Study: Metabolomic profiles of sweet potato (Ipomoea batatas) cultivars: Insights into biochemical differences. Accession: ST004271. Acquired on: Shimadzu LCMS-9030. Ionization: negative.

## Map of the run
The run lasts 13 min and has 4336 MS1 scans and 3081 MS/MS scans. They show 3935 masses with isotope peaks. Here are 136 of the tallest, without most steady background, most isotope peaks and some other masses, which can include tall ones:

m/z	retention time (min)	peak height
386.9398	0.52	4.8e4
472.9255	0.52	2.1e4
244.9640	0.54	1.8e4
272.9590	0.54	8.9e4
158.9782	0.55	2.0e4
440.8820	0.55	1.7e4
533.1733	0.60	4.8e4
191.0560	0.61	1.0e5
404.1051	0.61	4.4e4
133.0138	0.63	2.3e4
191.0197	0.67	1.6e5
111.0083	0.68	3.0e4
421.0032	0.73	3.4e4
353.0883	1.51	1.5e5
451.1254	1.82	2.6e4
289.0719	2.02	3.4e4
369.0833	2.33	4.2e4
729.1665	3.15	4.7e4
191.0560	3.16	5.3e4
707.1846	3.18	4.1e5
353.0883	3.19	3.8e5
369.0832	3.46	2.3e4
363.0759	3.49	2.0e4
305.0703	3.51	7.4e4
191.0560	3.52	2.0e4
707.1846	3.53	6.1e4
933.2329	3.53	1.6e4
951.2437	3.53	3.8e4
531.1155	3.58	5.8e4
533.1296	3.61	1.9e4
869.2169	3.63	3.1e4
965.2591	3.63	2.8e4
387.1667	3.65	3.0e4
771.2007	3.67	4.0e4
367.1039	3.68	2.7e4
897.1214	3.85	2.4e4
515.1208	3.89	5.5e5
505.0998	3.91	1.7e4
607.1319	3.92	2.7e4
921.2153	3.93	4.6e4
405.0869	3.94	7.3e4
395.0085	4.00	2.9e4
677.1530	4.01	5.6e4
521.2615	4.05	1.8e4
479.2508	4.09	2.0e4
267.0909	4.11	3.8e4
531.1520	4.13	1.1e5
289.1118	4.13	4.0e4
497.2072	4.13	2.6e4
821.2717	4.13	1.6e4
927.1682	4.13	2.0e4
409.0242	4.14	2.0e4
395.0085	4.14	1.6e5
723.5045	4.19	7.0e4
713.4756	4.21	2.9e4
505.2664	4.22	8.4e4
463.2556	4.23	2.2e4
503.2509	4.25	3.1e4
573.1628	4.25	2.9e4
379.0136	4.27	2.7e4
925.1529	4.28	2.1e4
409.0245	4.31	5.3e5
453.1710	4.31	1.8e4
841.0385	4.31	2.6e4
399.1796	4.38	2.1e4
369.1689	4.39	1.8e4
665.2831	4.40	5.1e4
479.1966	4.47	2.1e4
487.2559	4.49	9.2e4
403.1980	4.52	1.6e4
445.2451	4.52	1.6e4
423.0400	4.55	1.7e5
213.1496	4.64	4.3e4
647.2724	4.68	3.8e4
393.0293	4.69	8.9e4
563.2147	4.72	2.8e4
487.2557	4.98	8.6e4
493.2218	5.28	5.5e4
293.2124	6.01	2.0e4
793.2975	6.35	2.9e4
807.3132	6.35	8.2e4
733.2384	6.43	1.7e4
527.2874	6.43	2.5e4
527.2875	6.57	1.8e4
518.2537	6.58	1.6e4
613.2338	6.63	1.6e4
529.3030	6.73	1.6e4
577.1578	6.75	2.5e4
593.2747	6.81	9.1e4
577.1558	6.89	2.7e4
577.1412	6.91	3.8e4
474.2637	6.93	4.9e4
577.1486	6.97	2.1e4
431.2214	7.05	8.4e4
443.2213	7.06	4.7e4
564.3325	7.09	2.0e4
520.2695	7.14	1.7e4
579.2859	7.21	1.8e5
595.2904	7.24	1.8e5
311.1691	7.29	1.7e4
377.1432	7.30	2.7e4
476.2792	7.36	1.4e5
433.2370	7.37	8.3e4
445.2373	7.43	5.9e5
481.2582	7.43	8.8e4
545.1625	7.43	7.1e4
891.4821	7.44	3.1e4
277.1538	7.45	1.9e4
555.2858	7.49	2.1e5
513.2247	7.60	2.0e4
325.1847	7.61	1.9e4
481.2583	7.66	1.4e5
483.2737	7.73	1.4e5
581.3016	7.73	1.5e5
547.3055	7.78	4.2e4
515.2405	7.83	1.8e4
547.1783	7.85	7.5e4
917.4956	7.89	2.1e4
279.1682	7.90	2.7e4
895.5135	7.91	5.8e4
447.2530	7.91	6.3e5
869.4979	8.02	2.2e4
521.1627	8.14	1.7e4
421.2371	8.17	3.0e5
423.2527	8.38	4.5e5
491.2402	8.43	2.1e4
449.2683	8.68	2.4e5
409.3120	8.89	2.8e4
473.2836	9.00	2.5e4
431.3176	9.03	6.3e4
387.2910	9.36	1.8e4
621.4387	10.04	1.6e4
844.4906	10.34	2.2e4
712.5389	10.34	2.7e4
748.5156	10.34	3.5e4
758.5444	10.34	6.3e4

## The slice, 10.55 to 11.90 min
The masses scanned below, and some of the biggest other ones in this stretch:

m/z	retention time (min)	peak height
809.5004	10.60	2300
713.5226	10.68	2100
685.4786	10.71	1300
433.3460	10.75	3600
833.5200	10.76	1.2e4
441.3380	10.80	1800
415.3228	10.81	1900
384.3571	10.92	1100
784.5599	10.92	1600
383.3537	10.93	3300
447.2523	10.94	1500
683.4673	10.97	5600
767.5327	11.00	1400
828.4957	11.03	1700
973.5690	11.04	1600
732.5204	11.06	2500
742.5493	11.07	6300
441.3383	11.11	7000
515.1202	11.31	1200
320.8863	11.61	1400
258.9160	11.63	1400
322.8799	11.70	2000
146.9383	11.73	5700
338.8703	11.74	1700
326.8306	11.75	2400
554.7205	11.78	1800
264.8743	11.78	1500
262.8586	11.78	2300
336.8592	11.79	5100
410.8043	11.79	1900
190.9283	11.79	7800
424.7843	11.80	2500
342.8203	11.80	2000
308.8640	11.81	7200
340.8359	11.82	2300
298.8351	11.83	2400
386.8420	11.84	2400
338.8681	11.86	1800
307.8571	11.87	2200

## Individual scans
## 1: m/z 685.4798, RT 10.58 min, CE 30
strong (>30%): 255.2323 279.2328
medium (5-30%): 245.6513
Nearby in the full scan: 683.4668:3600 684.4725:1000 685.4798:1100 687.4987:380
C38H70O8P-; most likely C38H71O8P as [M-H]-. No structure assigned. Likely class: Glycerophospholipids.

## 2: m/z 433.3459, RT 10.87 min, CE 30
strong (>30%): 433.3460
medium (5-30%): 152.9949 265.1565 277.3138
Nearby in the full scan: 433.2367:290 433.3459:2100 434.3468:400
Composition C24H50O4P-; not identified further.

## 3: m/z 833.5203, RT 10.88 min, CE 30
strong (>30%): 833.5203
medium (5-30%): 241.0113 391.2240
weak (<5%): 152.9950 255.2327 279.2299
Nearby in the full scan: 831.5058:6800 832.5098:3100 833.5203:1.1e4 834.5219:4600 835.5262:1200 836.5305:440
Lipid PI 34:2 (C43H79O13P, [M-H]-); chains and positions are not fixed.

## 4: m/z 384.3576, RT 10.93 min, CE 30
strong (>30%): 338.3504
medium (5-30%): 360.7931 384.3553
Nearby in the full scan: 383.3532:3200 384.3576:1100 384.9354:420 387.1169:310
Composition C24H47O3-; not identified further. What was isolated is the M+1 isotope of that ion.

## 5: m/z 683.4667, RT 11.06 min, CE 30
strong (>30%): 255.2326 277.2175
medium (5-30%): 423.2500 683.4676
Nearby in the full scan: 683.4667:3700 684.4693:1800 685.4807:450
C38H68O8P-; most likely C38H69O8P as [M-H]-. No structure assigned.
Chance of each structure for C38H69O8P [M-H]-: 0.10 CCCCCC=CCC=CCC=CCCCCC(=O)OC(COC(=O)CCCCCCCCCCCCCCC)COP(=O)(O)OC (in silico); 0.07 CCC=CCC=CCC=CCCCCCCCC(=O)OCC(COP(=O)(O)OC)OC(=O)CCCCCCCCCCCCCCC (in silico); 0.83 other

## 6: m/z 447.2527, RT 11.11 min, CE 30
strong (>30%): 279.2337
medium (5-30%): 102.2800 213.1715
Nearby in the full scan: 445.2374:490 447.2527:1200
Composition C22H40O7P-; not identified further. A better scan would help confirm this.

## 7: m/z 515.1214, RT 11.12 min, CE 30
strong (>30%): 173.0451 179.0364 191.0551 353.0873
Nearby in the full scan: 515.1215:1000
Isochlorogenic acid A, O=C(C=Cc1ccc(O)c(O)c1)OC1CC(O)(C(=O)O)CC(OC(=O)C=Cc2ccc(O)c(O)c2)C1O or a close isomer (C25H24O12, [M-H]-).

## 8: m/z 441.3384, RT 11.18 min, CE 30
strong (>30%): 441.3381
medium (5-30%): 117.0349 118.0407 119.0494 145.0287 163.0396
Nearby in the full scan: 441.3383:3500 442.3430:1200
C29H45O3-; most likely C29H46O3 as [M-H]-. No structure assigned.
Chance of each structure for C29H46O3 [M-H]-: 0.12 CCCCCCCCC=CCCCCCCCCCCOC(=O)C=Cc1ccc(O)cc1 (in silico); 0.88 other

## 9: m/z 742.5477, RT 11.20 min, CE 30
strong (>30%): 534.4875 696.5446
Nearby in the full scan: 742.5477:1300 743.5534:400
Composition C41H76NO10-; not identified further.

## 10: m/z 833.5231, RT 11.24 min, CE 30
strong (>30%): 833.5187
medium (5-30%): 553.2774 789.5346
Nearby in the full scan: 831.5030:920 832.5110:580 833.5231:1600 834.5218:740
Likely the lipid PI 34:2 (C43H79O13P, [M-H]-). A better scan would help confirm this.

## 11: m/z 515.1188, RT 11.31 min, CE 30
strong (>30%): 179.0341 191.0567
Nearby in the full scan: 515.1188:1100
Isochlorogenic acid A, O=C(C=Cc1ccc(O)c(O)c1)OC1CC(O)(C(=O)O)CC(OC(=O)C=Cc2ccc(O)c(O)c2)C1O or a close isomer (C25H24O12, [M-H]-).
Chance of each structure for C25H24O12 [M-H]-: 0.32 Isochlorogenic acid A, O=C(C=Cc1ccc(O)c(O)c1)OC1CC(O)(C(=O)O)CC(OC(=O)C=Cc2ccc(O)c(O)c2)C1O; 0.25 Cynarin, O=C(C=Cc1ccc(O)c(O)c1)OC1CC(OC(=O)C=Cc2ccc(O)c(O)c2)(C(=O)O)CC(O)C1O; 0.19 3,4-di-O-caffeoylquinic acid, O=C(C=Cc1ccc(O)c(O)c1)OC1CC(O)(C(=O)O)CC(O)C1OC(=O)C=Cc1ccc(O)c(O)c1; 0.05 O=C(C=Cc1ccc(O)c(O)c1)OC1CC(OC(=O)C=Cc2ccc(O)c(O)c2)C(O)C(O)(C(=O)O)C1; 0.05 1,4-Dicaffeoylquinic acid, O=C(C=Cc1ccc(O)c(O)c1)OC1C(O)CC(OC(=O)C=Cc2ccc(O)c(O)c2)(C(=O)O)CC1O; 0.14 other

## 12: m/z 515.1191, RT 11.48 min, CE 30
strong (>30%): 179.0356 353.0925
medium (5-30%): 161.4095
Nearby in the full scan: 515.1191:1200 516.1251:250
Composition C25H23O12-; not identified further. A better scan would help confirm this. Some main peaks are unassigned, so the spectrum may be mixed.

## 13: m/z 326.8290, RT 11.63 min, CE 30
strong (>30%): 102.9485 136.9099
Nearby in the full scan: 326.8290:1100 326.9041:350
Likely inorganic or metal-containing ion. A better scan would help confirm this.

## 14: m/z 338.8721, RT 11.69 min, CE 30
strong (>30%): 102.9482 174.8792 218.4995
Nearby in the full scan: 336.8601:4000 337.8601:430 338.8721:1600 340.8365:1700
Likely inorganic or metal-containing ion. A better scan would help confirm this.

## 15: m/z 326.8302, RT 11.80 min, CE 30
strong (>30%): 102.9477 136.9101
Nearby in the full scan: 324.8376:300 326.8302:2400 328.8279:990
Likely inorganic or metal-containing ion. A better scan would help confirm this.

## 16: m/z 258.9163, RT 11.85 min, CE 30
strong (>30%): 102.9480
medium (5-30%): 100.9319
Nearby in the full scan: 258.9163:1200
Likely inorganic or metal-containing ion. A better scan would help confirm this.

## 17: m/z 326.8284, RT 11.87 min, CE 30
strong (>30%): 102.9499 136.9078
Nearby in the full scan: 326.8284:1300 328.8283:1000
Likely inorganic or metal-containing ion. A better scan would help confirm this.

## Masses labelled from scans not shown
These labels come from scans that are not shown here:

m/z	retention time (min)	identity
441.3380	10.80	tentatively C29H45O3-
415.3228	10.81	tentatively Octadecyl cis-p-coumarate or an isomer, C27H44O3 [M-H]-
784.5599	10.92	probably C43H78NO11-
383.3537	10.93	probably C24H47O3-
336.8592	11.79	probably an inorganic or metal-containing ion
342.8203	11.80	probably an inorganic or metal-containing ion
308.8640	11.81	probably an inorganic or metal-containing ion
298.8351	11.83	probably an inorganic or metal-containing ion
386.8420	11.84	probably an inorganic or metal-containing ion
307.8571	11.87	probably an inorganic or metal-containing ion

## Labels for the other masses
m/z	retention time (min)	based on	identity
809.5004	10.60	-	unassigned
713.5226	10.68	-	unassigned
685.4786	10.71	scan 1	probably C38H71O8P [M-H]-
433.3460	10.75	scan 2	C24H50O4P-
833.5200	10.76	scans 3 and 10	PI 34:2, C43H79O13P [M-H]-
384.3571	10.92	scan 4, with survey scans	probably an isotope peak of 383.3537
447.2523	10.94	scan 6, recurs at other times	probably C22H40O7P- (perhaps background, or a peak's tail)
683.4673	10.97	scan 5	probably C38H69O8P [M-H]-
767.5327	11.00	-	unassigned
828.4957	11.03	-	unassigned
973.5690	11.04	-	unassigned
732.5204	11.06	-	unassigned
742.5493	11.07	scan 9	probably C41H76NO10-
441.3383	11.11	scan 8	probably C29H46O3 [M-H]-
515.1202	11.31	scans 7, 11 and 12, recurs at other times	Isochlorogenic acid A or an isomer, C25H24O12 [M-H]- (perhaps background, or a peak's tail)
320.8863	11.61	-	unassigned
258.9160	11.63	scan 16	probably an inorganic or metal-containing ion
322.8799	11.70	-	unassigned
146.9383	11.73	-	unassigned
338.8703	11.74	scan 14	probably an inorganic or metal-containing ion
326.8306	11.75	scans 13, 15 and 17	probably an inorganic or metal-containing ion
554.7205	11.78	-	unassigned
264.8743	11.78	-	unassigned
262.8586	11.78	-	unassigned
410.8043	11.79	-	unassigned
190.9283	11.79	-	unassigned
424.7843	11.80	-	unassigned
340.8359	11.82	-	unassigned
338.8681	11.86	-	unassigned